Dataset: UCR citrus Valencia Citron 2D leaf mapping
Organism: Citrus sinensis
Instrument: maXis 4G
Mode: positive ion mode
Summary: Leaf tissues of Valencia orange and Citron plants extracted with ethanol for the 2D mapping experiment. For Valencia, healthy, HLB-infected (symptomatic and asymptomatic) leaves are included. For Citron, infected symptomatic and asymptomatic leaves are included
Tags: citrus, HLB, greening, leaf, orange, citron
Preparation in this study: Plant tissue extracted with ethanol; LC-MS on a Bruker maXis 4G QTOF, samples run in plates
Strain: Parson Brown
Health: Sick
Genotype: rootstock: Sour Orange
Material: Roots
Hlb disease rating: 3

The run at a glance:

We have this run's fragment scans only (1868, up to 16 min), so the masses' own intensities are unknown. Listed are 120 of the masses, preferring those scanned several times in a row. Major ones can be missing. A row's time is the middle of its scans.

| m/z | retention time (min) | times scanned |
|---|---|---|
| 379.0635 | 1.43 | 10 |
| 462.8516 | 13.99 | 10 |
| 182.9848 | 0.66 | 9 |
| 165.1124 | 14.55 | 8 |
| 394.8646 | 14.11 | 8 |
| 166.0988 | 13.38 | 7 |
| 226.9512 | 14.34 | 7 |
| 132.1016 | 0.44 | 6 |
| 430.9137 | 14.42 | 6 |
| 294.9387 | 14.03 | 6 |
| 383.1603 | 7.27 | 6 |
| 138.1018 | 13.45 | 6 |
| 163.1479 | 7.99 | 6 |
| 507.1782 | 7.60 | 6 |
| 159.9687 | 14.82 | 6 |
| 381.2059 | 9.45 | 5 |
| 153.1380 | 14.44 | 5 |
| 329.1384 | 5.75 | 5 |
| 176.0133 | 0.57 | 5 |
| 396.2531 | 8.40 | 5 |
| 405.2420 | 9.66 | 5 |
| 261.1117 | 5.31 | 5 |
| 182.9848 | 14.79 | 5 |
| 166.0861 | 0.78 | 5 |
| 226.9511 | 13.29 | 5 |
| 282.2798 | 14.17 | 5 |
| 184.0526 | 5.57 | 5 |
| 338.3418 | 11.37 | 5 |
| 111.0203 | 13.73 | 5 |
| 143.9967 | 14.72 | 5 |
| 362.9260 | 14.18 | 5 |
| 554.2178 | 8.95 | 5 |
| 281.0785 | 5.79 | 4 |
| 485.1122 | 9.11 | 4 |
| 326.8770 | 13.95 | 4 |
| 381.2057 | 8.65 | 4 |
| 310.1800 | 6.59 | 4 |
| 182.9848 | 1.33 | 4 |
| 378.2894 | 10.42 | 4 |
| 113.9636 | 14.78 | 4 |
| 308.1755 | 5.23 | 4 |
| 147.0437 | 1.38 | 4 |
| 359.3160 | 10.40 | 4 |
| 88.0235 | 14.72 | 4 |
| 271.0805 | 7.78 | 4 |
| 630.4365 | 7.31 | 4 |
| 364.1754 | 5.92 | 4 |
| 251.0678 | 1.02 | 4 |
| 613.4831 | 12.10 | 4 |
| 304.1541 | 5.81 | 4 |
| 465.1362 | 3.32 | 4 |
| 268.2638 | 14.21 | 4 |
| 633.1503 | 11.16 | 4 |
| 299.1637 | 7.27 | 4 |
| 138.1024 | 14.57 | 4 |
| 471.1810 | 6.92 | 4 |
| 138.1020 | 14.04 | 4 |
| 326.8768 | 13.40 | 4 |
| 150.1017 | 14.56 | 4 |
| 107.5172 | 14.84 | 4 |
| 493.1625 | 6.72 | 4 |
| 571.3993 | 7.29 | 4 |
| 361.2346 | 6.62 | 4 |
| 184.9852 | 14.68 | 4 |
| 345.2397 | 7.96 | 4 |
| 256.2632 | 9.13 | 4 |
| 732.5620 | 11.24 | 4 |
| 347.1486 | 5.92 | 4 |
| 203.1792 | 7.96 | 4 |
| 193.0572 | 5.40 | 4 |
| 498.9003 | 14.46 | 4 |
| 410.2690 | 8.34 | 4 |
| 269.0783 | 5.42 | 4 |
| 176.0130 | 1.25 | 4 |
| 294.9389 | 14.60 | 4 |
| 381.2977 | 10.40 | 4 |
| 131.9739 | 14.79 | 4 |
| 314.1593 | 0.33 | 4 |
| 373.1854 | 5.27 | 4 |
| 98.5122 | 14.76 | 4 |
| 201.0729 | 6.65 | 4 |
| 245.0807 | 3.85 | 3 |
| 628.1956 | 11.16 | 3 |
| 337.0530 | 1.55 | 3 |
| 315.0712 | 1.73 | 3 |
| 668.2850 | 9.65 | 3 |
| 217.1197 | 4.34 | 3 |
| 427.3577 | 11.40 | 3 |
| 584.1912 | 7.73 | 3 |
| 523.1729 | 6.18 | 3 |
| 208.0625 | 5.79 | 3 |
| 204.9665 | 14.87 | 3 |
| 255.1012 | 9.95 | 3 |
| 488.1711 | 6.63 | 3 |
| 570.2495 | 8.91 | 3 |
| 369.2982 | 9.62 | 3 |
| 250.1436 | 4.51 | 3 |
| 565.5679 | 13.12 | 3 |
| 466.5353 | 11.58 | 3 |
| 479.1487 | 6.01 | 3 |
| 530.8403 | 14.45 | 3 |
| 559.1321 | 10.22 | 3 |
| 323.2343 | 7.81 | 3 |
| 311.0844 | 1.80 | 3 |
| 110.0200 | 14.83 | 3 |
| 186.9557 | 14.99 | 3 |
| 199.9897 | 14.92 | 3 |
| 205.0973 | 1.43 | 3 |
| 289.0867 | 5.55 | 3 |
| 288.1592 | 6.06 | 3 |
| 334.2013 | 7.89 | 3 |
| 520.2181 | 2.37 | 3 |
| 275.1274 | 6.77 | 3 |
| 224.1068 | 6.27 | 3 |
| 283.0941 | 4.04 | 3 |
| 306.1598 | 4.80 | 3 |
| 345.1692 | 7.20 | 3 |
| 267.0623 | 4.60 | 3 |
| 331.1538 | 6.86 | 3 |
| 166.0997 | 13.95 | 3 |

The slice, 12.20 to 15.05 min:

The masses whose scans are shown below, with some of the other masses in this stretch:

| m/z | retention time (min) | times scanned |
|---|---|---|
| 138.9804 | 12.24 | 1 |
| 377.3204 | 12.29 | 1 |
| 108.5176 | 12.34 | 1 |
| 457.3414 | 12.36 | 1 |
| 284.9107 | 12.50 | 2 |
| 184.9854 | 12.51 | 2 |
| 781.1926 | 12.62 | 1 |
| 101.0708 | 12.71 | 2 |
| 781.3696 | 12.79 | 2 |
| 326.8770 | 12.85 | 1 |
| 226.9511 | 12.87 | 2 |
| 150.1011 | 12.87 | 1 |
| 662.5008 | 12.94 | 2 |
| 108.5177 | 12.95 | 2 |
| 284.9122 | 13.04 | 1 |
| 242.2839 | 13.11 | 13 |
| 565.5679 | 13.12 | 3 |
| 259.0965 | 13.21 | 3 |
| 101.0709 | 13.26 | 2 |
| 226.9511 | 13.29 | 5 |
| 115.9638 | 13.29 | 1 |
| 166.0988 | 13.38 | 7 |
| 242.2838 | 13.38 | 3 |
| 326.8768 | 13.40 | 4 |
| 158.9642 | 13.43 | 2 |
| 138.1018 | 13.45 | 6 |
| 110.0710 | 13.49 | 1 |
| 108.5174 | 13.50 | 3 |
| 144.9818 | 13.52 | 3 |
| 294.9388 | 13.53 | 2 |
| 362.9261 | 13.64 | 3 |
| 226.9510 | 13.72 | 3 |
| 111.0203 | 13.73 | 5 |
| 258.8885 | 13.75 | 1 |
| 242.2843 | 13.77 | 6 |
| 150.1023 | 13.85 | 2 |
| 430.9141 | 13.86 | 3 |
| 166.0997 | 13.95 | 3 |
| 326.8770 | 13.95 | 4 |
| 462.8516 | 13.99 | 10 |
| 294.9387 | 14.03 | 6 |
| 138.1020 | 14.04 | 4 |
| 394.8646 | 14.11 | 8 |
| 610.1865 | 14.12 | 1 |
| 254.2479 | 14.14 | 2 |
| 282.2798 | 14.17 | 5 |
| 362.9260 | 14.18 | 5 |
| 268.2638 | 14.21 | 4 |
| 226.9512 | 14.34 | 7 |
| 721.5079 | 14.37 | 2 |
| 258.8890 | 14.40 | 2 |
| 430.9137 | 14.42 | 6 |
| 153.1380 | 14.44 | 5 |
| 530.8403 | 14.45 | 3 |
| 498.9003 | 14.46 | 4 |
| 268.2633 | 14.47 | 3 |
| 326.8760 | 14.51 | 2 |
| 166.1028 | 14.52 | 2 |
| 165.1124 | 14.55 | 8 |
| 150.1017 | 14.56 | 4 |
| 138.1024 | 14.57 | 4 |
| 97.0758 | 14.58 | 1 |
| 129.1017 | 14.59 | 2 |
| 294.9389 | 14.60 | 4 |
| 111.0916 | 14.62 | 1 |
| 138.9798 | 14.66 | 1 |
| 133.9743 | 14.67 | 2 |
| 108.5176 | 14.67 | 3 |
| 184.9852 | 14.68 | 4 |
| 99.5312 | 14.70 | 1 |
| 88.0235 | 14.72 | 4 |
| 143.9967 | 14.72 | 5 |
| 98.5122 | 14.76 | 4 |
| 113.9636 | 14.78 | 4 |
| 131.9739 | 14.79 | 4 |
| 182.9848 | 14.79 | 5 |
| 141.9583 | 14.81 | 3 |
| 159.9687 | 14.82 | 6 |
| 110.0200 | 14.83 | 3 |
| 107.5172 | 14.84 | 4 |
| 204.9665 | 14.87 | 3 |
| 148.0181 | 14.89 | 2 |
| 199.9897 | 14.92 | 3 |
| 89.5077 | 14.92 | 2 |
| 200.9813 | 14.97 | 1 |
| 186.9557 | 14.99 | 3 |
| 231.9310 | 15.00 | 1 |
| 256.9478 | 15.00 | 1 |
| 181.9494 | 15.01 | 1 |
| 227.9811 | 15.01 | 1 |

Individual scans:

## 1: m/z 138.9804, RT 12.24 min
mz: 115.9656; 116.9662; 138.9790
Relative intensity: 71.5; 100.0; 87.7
Reads as inorganic or metal-containing ion. This scan alone may not settle the call.

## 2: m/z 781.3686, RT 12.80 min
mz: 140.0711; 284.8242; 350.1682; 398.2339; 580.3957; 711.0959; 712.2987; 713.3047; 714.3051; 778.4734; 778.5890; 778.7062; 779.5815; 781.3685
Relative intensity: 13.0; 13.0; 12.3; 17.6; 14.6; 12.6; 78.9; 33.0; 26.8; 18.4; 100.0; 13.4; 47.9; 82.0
Ion formula C48H54NaO8+; adduct and structure open. This scan alone may not settle the call. Some main peaks are unassigned, so the spectrum may be mixed.

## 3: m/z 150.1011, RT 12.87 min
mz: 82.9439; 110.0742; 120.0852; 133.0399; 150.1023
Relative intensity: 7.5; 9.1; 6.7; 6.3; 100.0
Ion formula probably C8H12N3+. This scan alone may not settle the call.

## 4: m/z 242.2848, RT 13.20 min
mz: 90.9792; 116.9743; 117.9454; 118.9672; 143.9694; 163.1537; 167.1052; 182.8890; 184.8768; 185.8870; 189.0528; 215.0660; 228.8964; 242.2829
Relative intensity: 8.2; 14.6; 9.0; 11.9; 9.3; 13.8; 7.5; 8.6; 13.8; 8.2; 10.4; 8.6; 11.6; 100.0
Ion formula C16H36N+; adduct and structure open. This scan alone may not settle the call.

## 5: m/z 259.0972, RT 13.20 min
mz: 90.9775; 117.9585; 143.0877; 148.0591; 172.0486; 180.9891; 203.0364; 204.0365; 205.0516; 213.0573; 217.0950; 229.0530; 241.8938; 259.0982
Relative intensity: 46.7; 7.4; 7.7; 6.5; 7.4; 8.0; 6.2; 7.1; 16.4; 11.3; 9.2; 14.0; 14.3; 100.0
Ion formula C15H15O4+; adduct and structure open. This scan alone may not settle the call. Some main peaks are unassigned, so the spectrum may be mixed.

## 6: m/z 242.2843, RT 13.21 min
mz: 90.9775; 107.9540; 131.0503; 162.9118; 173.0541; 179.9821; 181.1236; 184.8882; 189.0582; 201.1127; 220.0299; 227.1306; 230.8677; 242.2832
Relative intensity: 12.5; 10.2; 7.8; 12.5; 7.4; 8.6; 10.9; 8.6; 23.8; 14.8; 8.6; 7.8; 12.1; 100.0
Ion formula probably C16H36N+.

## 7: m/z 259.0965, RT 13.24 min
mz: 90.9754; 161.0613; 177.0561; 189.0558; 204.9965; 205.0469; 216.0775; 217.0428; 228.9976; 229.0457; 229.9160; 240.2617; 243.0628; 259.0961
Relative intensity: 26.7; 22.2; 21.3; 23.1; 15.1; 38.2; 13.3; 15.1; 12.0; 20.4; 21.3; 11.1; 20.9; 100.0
Ion formula probably C15H15O4+.

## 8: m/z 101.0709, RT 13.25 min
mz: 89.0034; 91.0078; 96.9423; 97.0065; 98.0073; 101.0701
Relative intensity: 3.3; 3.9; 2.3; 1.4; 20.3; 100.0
Ion formula probably C4H9N2O+. This scan alone may not settle the call.

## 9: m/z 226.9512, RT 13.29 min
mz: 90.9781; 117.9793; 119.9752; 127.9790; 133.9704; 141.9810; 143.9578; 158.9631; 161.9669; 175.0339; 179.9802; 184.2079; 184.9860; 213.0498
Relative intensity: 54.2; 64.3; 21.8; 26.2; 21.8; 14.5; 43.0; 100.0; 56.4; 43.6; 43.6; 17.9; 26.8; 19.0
Reads as salt cluster ion. This scan alone may not settle the call.

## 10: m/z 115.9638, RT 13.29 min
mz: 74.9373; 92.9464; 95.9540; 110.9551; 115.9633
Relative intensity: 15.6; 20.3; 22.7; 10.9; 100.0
Reads as inorganic or metal-containing ion.

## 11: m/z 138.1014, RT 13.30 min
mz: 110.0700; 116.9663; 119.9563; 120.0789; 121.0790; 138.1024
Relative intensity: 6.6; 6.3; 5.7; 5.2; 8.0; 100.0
Mass differences fit C2H4 to 110.0700. Ion formula C7H12N3+; adduct and structure open. This scan alone may not settle the call.

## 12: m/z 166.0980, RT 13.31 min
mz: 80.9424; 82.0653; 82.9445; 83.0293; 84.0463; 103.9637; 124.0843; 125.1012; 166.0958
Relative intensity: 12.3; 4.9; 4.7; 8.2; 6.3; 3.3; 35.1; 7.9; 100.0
Ion formula probably C8H12N3O+. This scan alone may not settle the call.

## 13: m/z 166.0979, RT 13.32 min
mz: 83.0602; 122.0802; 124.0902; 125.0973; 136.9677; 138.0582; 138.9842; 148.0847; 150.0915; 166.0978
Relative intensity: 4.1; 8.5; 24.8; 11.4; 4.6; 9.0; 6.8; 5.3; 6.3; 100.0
Ion formula probably C8H12N3O+. This scan alone may not settle the call.

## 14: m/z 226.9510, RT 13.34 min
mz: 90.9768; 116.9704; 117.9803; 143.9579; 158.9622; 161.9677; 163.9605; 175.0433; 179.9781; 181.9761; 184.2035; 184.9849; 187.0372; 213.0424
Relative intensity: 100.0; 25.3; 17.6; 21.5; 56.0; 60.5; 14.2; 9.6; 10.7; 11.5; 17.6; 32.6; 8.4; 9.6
Reads as salt cluster ion.

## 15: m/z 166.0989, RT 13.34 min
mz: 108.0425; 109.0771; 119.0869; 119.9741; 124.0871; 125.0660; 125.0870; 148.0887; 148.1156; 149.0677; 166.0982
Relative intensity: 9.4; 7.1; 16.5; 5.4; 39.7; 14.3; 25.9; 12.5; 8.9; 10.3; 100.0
Mass differences fit H2O to 148.0887, C2H2O to 124.0871. Small ions: 109.0771 C6H9N2+.

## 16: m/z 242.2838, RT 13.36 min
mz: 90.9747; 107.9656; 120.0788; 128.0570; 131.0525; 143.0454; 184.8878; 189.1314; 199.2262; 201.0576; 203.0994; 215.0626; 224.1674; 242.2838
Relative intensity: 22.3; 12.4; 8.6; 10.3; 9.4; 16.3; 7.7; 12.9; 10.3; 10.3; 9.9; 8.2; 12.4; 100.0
Ion formula probably C16H36N+.

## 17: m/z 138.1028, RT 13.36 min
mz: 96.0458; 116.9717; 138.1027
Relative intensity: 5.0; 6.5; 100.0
Ion formula C7H12N3+; adduct and structure open. This scan alone may not settle the call.

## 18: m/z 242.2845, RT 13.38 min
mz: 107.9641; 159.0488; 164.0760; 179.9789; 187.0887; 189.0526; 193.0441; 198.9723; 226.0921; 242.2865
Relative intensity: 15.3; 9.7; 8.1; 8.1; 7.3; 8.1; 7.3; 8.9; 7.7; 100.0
Ion formula probably C16H36N+.

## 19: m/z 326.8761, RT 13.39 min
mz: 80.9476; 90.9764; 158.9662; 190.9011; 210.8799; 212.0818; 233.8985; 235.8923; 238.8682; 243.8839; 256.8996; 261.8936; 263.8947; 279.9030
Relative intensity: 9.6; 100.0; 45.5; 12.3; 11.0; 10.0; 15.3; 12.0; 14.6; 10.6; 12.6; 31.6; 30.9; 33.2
Reads as inorganic or metal-containing ion. This scan alone may not settle the call.

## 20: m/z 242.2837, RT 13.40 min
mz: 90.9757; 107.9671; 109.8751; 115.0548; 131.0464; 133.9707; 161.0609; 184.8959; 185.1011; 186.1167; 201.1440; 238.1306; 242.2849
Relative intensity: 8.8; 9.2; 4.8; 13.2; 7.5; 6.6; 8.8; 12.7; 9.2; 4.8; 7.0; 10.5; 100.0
Ion formula probably C16H36N+.

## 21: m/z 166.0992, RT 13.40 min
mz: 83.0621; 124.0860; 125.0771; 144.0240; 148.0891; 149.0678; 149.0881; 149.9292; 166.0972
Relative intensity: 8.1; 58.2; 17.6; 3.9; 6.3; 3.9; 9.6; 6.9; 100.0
Mass differences fit H2O to 148.0891. Ion formula probably C8H12N3O+. This scan alone may not settle the call.

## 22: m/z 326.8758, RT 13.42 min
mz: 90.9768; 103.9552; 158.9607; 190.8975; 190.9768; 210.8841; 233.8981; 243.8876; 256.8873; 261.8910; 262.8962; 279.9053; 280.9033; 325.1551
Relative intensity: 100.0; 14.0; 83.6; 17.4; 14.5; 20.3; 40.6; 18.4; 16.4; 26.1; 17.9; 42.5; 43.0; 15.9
Reads as inorganic or metal-containing ion. This scan alone may not settle the call.

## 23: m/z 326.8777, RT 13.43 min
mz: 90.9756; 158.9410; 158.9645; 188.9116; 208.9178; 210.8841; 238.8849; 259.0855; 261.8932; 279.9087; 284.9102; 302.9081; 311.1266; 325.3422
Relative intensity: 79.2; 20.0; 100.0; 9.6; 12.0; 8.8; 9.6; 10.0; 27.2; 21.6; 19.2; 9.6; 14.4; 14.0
Reads as inorganic or metal-containing ion. This scan alone may not settle the call.

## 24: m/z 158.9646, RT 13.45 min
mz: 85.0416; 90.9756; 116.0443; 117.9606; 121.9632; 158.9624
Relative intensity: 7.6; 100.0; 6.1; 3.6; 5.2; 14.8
Reads as salt cluster ion. This scan alone may not settle the call.

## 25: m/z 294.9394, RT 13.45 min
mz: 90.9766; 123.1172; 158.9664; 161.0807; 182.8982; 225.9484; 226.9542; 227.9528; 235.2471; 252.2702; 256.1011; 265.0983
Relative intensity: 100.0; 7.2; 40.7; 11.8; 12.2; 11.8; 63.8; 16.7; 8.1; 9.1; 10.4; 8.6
Reads as salt cluster ion.

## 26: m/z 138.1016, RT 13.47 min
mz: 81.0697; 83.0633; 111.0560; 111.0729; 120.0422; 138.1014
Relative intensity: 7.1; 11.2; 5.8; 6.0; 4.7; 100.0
Ion formula C7H12N3+; adduct and structure open. This scan alone may not settle the call.

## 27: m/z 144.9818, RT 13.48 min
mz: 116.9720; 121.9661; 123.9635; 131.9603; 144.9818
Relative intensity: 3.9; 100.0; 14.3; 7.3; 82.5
Reads as inorganic or metal-containing ion.

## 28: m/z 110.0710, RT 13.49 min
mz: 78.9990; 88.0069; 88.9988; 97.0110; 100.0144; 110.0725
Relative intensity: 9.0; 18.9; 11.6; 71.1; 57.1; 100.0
Ion formula probably C5H8N3+. Some main peaks are unassigned, so the spectrum may be mixed.

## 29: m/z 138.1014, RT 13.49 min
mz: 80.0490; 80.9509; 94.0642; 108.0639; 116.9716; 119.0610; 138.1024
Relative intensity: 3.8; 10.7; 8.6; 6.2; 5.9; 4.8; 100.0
Ion formula C7H12N3+; adduct and structure open. This scan alone may not settle the call.

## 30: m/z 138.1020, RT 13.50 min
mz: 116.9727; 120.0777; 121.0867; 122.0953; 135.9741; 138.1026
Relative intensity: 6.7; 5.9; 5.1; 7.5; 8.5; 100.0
Ion formula probably C7H12N3+.

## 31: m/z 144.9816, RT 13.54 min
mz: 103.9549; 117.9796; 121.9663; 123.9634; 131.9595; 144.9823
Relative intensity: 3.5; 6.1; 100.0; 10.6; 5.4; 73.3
Reads as inorganic or metal-containing ion.

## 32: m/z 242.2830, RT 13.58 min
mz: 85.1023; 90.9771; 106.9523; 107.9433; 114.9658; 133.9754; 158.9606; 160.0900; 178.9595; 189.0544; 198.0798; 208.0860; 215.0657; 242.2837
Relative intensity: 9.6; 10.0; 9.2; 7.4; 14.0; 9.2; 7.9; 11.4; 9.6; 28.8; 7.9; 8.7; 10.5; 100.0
Ion formula probably C16H36N+. This scan alone may not settle the call.

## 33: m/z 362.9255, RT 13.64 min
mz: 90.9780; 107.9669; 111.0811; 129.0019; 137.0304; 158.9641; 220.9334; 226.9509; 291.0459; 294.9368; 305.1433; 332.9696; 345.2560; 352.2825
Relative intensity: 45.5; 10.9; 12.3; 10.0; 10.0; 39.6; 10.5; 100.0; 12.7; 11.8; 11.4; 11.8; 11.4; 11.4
Reads as salt cluster ion. This scan alone may not settle the call.

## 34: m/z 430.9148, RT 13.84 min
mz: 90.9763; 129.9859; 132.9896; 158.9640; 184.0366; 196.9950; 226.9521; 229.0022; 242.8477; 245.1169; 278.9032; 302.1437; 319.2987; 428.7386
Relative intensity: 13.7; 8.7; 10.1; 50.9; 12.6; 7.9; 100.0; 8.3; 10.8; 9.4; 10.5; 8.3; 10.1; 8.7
Reads as salt cluster ion. This scan alone may not settle the call.

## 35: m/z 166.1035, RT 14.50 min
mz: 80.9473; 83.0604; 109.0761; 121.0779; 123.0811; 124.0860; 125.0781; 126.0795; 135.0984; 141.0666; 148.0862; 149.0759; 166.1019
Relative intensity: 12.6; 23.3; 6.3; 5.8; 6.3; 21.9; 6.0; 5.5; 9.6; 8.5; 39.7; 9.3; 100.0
Mass differences fit NH3 to 149.0759.

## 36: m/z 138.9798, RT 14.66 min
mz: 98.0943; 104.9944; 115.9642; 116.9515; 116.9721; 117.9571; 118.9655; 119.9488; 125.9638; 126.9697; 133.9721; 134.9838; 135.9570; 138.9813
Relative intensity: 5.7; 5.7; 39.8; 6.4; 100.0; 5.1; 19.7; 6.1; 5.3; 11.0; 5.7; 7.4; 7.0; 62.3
Reads as inorganic or metal-containing ion.

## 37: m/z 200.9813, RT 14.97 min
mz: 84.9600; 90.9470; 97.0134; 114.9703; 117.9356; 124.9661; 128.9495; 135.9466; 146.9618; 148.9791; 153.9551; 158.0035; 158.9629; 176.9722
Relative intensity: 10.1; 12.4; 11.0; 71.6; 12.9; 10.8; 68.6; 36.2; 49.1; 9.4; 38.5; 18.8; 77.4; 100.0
Reads as inorganic or metal-containing ion.

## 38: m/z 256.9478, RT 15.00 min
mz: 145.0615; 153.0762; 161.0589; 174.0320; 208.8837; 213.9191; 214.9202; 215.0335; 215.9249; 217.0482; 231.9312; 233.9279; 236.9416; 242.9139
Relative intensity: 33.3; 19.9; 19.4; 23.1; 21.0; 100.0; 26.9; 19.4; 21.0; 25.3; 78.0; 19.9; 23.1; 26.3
Mass differences fit HF to 236.9416.

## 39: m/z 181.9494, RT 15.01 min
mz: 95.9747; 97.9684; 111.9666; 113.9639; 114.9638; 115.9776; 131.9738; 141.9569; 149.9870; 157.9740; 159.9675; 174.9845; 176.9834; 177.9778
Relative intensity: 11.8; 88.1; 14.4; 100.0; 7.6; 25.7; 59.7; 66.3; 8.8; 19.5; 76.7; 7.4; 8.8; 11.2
Reads as inorganic or metal-containing ion.

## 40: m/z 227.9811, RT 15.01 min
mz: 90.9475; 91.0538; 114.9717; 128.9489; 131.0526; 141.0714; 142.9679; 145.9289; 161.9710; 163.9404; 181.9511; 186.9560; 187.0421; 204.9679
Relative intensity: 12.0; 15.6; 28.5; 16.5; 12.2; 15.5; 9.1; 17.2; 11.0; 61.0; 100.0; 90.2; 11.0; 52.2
Reads as inorganic or metal-containing ion. This scan alone may not settle the call.

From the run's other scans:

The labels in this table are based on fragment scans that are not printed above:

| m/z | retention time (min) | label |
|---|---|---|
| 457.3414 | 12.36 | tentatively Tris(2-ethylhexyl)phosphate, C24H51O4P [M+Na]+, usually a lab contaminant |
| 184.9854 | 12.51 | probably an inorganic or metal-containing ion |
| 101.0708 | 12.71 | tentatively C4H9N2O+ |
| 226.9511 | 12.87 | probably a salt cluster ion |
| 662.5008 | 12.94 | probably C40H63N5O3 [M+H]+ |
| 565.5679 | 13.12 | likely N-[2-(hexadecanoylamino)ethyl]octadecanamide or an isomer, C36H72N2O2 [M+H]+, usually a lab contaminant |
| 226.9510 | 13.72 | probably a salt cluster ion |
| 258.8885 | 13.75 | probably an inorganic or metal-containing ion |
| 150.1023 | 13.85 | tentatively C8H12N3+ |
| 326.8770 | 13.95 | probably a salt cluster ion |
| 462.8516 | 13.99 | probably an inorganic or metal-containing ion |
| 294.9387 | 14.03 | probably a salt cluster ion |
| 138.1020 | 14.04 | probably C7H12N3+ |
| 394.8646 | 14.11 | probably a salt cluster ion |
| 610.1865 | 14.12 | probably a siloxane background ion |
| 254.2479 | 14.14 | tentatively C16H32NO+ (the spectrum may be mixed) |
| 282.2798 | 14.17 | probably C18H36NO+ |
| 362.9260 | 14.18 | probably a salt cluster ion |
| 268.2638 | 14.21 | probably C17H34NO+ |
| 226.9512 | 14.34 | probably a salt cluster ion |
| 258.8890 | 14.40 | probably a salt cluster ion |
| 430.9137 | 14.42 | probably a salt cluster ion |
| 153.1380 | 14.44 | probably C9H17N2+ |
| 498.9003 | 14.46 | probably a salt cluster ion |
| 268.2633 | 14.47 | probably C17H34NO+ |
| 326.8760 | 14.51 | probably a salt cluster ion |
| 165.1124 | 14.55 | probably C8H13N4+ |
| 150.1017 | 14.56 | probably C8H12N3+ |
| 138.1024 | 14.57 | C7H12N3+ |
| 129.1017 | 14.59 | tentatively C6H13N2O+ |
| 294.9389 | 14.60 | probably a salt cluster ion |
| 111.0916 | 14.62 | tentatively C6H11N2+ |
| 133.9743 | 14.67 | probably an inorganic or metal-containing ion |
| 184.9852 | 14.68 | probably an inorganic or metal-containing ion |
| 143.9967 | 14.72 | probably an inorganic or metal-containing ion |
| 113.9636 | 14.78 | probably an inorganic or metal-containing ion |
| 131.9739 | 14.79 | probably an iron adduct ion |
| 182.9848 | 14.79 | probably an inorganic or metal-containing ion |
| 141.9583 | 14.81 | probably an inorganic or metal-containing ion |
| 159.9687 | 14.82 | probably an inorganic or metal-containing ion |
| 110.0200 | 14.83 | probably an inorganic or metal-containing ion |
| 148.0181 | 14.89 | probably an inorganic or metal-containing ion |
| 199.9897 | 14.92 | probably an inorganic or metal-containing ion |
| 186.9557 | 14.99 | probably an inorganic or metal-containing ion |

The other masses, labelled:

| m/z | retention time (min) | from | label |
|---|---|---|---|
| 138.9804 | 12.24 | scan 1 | probably an inorganic or metal-containing ion |
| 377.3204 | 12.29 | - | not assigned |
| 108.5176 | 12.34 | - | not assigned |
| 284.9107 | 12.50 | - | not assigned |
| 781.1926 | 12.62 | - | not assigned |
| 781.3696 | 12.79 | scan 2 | probably C48H54NaO8+ (the spectrum may be mixed) |
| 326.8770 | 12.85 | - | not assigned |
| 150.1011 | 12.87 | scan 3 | tentatively C8H12N3+ |
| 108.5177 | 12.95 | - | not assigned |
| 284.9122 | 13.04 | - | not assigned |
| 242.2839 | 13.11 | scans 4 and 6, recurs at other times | probably C16H36N+ (perhaps background, or a peak's tail) |
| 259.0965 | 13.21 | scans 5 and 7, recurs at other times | probably C15H15O4+ (the spectrum may be mixed) (perhaps background, or a peak's tail) |
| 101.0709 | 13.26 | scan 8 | tentatively C4H9N2O+ |
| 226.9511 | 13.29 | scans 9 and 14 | probably a salt cluster ion |
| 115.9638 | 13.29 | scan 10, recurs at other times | probably an inorganic or metal-containing ion (perhaps background, or a peak's tail) |
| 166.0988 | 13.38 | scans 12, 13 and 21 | tentatively C8H12N3O+ |
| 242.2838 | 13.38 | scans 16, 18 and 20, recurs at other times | tentatively C16H36N+ (perhaps background, or a peak's tail) |
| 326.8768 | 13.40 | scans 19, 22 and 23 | probably an inorganic or metal-containing ion |
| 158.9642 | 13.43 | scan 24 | probably a salt cluster ion |
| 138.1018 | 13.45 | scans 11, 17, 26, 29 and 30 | probably C7H12N3+ |
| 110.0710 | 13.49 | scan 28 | tentatively C5H8N3+ (the spectrum may be mixed) |
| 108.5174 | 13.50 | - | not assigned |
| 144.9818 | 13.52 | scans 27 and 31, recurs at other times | probably an inorganic or metal-containing ion (perhaps background, or a peak's tail) |
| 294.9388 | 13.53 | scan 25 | probably a salt cluster ion |
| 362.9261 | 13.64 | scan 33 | probably a salt cluster ion |
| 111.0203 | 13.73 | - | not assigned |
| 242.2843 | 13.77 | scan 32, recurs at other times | tentatively C16H36N+ (perhaps background, or a peak's tail) |
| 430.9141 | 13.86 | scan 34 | probably a salt cluster ion |
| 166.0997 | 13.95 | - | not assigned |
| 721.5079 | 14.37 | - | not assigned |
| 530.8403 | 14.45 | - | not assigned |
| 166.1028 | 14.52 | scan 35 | not assigned |
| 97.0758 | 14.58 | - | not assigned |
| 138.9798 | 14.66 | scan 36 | probably an inorganic or metal-containing ion |
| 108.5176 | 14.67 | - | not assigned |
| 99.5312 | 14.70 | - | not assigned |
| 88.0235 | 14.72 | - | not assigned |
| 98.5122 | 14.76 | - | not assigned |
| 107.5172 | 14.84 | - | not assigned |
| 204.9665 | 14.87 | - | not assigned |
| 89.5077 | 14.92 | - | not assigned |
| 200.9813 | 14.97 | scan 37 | probably an inorganic or metal-containing ion |
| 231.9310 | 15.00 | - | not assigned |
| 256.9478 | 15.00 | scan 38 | not assigned |
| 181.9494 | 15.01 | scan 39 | probably an inorganic or metal-containing ion |
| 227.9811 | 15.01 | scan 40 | probably an inorganic or metal-containing ion |